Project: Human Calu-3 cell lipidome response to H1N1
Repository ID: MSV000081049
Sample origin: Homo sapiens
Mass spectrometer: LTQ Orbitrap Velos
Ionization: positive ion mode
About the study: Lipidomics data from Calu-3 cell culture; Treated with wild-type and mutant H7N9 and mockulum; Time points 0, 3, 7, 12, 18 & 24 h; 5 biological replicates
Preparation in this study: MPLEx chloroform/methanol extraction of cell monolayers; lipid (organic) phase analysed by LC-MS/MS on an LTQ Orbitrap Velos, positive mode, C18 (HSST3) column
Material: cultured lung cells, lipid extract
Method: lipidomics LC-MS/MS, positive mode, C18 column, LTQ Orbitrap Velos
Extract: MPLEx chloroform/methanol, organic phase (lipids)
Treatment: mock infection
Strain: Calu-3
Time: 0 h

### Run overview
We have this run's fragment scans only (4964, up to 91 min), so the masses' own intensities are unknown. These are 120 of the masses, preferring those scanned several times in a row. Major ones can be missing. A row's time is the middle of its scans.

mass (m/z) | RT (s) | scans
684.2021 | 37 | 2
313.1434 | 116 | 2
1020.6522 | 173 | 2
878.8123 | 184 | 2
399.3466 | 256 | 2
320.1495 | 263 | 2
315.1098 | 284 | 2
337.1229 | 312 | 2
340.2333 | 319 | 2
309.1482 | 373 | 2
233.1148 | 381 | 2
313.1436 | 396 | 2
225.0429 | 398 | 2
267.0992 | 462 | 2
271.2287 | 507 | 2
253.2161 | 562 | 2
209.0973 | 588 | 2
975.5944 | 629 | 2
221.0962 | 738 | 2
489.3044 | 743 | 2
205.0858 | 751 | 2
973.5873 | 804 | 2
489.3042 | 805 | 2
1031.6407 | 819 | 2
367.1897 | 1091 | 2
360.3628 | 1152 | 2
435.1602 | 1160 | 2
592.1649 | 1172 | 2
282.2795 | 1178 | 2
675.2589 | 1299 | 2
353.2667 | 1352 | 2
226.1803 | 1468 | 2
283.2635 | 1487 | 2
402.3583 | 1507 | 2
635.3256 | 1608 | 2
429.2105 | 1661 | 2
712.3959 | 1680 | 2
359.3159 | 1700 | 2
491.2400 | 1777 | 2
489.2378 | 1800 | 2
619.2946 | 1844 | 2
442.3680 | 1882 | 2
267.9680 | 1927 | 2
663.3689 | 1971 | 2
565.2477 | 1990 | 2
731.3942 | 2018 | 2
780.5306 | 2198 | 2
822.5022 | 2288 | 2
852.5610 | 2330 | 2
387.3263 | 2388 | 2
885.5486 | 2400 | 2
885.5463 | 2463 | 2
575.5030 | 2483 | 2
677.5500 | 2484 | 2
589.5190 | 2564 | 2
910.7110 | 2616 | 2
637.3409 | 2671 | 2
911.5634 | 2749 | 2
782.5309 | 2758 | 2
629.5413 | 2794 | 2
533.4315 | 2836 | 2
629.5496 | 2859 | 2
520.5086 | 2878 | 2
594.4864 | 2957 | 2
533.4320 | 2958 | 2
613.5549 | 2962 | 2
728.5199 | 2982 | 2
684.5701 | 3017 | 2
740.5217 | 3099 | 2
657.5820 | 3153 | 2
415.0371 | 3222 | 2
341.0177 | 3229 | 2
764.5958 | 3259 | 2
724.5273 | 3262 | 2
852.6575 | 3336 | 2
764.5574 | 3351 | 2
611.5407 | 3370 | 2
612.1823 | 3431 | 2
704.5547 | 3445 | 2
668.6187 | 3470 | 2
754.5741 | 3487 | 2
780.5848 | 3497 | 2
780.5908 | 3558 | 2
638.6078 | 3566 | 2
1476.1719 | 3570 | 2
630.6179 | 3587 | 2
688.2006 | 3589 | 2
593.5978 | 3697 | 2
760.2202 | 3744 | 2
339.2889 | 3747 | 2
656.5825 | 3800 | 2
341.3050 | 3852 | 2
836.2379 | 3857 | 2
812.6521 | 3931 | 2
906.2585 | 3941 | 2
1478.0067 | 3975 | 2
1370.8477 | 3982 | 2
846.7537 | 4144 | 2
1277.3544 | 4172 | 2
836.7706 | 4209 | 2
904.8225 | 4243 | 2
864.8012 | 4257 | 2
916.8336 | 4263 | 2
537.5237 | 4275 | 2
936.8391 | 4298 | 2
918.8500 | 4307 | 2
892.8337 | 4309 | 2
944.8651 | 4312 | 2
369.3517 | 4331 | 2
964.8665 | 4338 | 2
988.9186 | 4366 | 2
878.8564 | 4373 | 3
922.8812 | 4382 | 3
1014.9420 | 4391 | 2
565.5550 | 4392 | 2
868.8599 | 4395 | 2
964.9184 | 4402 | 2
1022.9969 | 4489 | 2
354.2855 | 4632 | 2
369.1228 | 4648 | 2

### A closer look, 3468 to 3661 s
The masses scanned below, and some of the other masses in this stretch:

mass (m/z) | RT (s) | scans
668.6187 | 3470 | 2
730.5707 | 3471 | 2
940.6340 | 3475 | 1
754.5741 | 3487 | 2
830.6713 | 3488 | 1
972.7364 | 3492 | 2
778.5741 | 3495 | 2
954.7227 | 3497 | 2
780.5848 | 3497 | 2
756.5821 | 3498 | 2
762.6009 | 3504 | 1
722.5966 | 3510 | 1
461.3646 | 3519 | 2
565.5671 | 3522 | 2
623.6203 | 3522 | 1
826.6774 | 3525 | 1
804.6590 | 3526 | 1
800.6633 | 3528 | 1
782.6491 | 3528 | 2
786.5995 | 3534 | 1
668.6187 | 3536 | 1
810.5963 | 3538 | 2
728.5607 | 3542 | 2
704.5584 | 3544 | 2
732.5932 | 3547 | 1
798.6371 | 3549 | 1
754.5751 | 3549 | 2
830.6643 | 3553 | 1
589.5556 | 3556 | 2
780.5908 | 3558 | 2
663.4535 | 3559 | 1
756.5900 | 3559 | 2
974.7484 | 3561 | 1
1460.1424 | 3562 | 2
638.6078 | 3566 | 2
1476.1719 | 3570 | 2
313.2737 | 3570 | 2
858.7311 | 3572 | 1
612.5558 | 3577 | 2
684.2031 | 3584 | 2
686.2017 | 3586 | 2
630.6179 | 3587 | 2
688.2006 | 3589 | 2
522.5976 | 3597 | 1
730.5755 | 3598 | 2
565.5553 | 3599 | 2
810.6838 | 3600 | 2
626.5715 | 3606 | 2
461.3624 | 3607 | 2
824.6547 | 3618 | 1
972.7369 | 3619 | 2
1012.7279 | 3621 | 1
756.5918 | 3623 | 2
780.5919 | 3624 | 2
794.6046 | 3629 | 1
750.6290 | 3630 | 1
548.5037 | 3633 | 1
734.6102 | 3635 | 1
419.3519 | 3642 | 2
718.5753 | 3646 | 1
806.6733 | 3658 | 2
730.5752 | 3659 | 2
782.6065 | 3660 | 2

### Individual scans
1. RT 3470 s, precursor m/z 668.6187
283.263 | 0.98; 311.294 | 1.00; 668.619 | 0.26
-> Assigned product ions: 311.294 C20H39O2+, 283.263 C18H35O2+. Ion formula probably C41H82NO5+.

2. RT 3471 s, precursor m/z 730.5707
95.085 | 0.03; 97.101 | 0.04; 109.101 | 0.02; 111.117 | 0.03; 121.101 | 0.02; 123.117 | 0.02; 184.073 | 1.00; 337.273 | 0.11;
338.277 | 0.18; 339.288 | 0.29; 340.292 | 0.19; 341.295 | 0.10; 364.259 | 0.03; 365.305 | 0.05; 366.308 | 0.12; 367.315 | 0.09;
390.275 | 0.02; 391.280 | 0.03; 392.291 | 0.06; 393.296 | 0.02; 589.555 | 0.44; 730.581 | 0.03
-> Assigned ions: 589.555 C39H73O3+, 339.288 C21H39O3+, 337.273 C21H37O3+, 184.073 C5H15NO4P+. Precursor ion composition C41H81NO7P+; no structure assigned.

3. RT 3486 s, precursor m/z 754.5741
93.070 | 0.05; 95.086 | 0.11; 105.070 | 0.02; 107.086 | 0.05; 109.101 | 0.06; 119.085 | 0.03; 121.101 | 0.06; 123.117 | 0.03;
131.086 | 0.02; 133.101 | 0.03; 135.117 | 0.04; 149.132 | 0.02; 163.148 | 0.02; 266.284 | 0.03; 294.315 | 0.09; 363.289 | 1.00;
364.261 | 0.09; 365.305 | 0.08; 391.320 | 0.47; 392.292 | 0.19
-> Ion formula C43H81NO7P+; adduct and structure open. (p = 1.00) Likely class: Glycerophospholipids.

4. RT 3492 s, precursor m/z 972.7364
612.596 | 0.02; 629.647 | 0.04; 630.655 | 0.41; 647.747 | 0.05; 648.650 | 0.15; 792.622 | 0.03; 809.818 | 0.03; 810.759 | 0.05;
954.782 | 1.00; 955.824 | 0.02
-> Ion formula C54H102NO13+; adduct and structure open. A better scan would help confirm this. Much of the strong signal is not assigned to this ion.

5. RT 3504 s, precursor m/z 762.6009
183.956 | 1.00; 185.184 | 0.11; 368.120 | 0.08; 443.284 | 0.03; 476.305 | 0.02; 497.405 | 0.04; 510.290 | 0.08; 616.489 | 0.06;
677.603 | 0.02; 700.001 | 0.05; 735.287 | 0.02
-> Ion formula probably C42H85NO8P+.

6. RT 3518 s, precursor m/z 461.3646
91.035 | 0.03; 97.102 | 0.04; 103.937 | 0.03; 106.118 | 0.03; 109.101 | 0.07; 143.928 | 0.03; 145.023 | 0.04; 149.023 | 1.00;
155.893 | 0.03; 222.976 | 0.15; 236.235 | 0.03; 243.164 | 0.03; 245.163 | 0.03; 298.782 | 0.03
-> Fragments with one fitting formula: 109.101 C8H13+. Candidate ion formulas, none certain: C29H49O4+ 0.20. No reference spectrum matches.

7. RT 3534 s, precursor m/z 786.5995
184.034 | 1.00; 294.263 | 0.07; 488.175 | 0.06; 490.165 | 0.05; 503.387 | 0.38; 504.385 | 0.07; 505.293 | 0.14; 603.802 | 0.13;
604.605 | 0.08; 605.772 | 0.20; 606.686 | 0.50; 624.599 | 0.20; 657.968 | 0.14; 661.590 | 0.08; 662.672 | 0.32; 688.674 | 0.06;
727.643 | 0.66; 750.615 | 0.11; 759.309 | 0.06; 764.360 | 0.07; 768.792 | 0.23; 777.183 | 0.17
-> Ion formula probably C44H85NO8P+.

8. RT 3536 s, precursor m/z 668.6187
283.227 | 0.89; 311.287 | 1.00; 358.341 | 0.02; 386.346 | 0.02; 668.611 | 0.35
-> Ion formula probably C41H82NO5+.

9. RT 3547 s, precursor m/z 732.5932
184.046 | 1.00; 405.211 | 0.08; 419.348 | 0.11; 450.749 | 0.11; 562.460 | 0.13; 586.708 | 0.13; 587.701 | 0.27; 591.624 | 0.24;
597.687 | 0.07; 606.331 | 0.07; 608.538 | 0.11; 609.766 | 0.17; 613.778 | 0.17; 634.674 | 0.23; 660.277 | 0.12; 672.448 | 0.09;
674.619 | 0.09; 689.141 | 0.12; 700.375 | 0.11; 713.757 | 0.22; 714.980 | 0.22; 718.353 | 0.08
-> Ion formula probably C41H83NO7P+. A better scan would help confirm this.

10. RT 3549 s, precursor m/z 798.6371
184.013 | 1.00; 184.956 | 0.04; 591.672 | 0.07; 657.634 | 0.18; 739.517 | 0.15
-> Ion formula probably C46H89NO7P+. (p = 0.59)

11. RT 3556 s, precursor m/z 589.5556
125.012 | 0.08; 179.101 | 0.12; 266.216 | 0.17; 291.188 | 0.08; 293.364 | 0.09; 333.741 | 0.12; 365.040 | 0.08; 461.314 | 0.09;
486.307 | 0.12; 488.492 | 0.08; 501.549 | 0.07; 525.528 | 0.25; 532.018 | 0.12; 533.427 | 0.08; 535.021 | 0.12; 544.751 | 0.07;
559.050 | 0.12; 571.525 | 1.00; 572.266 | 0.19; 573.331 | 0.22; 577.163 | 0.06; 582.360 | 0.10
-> Ion formula C39H73O3+; adduct and structure open. A better scan would help confirm this.

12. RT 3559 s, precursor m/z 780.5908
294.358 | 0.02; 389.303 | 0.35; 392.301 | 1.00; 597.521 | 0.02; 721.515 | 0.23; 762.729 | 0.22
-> Neutral losses: C3H9N to 721.515. Ion formula probably C45H83NO7P+.

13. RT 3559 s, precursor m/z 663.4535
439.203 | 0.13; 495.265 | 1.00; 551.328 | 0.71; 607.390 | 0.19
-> Neutral losses: C4H8 to 607.390. Assigned product ions: 607.390 C38H56O4P+, 551.328 C34H48O4P+, 495.265 C30H40O4P+. Likely Tris(2,4-di-tert-butylphenyl)phosphate, CC(C)(C)c1ccc(OP(=O)(Oc2ccc(C(C)(C)C)cc2C(C)(C)C)Oc2ccc(C(C)(C)C)cc2C(C)(C)C)c(C(C)(C)C)c1 (C42H63O4P, [M+H]+). (p = 0.80). Likely class: Organic phosphoric acids and derivatives.
Structure candidates for C42H63O4P [M+H]+, most likely first: Tris(2,4-di-tert-butylphenyl)phosphate, CC(C)(C)c1ccc(OP(=O)(Oc2ccc(C(C)(C)C)cc2C(C)(C)C)Oc2ccc(C(C)(C)C)cc2C(C)(C)C)c(C(C)(C)C)c1, p=0.80; tris(3,5-ditert-butylphenyl) phosphate, CC(C)(C)c1cc(OP(=O)(Oc2cc(C(C)(C)C)cc(C(C)(C)C)c2)Oc2cc(C(C)(C)C)cc(C(C)(C)C)c2)cc(C(C)(C)C)c1, p=0.04; something else, p=0.16

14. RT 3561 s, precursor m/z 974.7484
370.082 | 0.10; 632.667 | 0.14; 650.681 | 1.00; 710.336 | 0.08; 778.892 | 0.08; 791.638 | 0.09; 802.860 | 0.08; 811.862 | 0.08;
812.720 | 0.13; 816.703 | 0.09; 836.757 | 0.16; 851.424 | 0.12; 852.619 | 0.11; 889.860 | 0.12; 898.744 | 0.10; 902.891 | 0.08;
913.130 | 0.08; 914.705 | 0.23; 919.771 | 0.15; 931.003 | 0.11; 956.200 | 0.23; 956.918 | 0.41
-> Ion formula C54H104NO13+; adduct and structure open. A better scan would help confirm this.

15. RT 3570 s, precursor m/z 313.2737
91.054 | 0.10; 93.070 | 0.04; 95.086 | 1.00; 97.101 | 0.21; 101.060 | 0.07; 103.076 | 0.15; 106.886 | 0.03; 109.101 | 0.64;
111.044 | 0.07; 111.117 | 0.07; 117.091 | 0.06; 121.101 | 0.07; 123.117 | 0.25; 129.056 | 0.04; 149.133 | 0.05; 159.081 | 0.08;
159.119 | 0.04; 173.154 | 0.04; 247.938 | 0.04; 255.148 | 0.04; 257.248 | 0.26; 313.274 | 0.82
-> Assigned product ions: 257.248 C16H33O2+, 109.101 C8H13+, 95.086 C7H11+. Tentatively the lipid MG 16:0 (C19H38O4, [M+H-H2O]+). (p = 0.70)

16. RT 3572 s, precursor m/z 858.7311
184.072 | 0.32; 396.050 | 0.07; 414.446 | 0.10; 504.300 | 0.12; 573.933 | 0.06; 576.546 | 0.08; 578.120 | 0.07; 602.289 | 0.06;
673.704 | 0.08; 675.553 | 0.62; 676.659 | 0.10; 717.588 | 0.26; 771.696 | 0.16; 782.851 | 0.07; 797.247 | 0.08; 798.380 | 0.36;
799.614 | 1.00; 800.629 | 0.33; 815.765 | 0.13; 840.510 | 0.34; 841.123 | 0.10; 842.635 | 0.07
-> Ion formula probably C50H101NO7P+.

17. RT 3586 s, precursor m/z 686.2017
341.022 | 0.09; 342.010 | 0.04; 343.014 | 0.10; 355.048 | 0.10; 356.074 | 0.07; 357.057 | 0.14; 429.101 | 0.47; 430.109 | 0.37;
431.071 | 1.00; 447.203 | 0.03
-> Reads as siloxane background ion. A better scan would help confirm this. (p = 0.93)

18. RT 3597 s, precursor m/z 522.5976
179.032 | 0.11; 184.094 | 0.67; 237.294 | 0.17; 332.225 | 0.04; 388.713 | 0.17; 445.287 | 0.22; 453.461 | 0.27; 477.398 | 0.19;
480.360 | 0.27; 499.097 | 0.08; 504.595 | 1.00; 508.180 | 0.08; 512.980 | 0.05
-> Ion formula probably C36H76N+. Much of the strong signal is not assigned to this ion.

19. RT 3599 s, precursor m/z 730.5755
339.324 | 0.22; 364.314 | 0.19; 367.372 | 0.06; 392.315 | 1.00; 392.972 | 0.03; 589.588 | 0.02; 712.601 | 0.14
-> Ion formula C41H81NO7P+; adduct and structure open. (p = 0.97) Likely class: Glycerophospholipids. A better scan would help confirm this.

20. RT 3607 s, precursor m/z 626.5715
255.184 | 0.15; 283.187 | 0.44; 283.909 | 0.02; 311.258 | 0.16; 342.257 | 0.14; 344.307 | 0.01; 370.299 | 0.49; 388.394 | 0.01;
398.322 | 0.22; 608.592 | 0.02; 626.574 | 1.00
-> Ion formula probably C38H76NO5+.

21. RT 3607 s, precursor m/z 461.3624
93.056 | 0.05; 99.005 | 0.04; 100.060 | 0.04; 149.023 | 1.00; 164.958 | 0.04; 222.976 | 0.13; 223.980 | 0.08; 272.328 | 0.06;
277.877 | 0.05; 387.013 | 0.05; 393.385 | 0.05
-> C29H49O4+; most likely C29H48O4 as [M+H]+. No structure assigned. (p = 0.83). Likely class: Benzene and substituted derivatives.
Structure candidates for C29H48O4 [M+H]+, most likely first: 1-O-decyl 2-O-undecyl benzene-1,2-dicarboxylate, CCCCCCCCCCCOC(=O)c1ccccc1C(=O)OCCCCCCCCCC, p=0.15; 2-henicosoxycarbonylbenzoic acid, CCCCCCCCCCCCCCCCCCCCCOC(=O)c1ccccc1C(=O)O, p=0.05; 1-O-octyl 2-O-tridecyl benzene-1,2-dicarboxylate, CCCCCCCCCCCCCOC(=O)c1ccccc1C(=O)OCCCCCCCC, p=0.04; something else, p=0.76

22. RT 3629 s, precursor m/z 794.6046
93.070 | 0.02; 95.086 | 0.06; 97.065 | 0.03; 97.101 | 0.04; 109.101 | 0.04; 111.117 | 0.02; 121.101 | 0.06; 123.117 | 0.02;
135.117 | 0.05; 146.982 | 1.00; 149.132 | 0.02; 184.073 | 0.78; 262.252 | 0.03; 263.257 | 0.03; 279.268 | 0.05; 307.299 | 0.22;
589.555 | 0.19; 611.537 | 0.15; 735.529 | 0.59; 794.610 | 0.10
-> Neutral losses: C3H9N to 735.529. Tentatively the lipid PC O-36:2 (C44H86NO7P, [M+Na]+). (p = 0.66)

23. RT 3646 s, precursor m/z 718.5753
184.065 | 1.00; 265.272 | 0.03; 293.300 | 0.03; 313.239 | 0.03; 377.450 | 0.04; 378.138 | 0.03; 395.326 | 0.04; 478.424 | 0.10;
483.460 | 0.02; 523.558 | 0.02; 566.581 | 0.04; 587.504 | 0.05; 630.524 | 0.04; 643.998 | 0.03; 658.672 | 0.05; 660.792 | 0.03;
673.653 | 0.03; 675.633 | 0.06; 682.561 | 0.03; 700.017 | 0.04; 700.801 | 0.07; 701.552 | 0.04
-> Tentatively the lipid PC O-32:1 (C40H80NO7P, [M+H]+). A better scan would help confirm this. (p = 0.66)

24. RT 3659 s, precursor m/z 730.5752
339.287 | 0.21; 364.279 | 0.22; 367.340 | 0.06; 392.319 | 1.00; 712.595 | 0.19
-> Ion formula C41H81NO7P+; adduct and structure open. (p = 0.97) Likely class: Glycerophospholipids. A better scan would help confirm this.

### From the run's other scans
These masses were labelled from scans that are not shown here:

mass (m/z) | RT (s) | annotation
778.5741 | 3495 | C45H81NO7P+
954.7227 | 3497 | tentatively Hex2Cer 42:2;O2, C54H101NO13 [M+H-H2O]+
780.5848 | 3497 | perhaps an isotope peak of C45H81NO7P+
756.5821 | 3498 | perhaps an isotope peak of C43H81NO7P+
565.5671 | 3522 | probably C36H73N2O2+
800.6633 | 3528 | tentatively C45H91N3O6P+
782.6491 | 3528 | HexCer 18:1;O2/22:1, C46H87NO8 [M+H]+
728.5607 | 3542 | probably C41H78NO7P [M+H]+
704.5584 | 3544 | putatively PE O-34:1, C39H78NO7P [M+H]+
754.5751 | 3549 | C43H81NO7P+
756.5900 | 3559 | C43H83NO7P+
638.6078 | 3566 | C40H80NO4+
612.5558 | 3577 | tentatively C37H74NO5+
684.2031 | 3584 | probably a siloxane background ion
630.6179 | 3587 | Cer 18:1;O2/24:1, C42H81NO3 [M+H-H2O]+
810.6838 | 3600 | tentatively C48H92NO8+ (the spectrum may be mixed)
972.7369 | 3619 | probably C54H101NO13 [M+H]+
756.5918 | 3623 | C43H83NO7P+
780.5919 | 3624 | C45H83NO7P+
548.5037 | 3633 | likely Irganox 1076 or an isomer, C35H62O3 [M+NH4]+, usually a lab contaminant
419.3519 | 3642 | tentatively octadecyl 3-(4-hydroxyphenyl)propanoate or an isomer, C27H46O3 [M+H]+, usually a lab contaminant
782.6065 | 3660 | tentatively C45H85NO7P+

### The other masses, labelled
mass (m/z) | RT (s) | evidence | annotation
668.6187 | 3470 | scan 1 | tentatively C41H82NO5+
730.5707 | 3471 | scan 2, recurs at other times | C41H81NO7P+ (perhaps background, or a peak's tail)
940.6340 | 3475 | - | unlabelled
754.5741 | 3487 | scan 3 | C43H81NO7P+
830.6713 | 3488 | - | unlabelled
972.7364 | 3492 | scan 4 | probably C54H102NO13+ (the spectrum may be mixed)
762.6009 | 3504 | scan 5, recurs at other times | tentatively C42H85NO8P+ (perhaps background, or a peak's tail)
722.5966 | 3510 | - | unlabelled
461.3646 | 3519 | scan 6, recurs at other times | unlabelled (perhaps background, or a peak's tail)
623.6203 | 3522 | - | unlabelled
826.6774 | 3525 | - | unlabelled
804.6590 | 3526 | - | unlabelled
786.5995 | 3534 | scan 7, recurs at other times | tentatively C44H85NO8P+ (perhaps background, or a peak's tail)
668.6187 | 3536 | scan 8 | tentatively C41H82NO5+
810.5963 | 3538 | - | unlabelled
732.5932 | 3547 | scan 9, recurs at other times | tentatively C41H83NO7P+ (perhaps background, or a peak's tail)
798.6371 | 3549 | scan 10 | tentatively C46H89NO7P+
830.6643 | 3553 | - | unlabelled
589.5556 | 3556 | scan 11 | probably C39H73O3+
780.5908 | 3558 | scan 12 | tentatively C45H83NO7P+
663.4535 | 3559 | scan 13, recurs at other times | likely Tris(2,4-di-tert-butylphenyl)phosphate, C42H63O4P [M+H]+, usually a lab contaminant (perhaps background, or a peak's tail)
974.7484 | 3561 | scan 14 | probably C54H104NO13+
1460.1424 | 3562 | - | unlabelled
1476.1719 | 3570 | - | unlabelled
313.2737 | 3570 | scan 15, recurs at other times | tentatively MG 16:0, C19H38O4 [M+H-H2O]+ (perhaps background, or a peak's tail)
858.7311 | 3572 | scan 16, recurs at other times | tentatively C50H101NO7P+ (perhaps background, or a peak's tail)
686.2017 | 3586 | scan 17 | probably a siloxane background ion
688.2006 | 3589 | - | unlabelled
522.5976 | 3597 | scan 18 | tentatively C36H76N+ (the spectrum may be mixed)
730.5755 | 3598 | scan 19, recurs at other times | probably C41H81NO7P+ (perhaps background, or a peak's tail)
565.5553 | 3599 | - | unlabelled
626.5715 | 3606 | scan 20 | tentatively C38H76NO5+
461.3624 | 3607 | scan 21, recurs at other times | probably C29H48O4 [M+H]+ (perhaps background, or a peak's tail)
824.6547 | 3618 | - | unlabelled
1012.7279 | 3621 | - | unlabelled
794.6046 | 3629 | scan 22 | tentatively PC O-36:2, C44H86NO7P [M+Na]+
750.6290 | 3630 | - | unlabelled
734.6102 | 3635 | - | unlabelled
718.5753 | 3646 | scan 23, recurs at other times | tentatively PC O-32:1, C40H80NO7P [M+H]+ (perhaps background, or a peak's tail)
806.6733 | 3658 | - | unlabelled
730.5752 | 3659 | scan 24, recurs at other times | probably C41H81NO7P+ (perhaps background, or a peak's tail)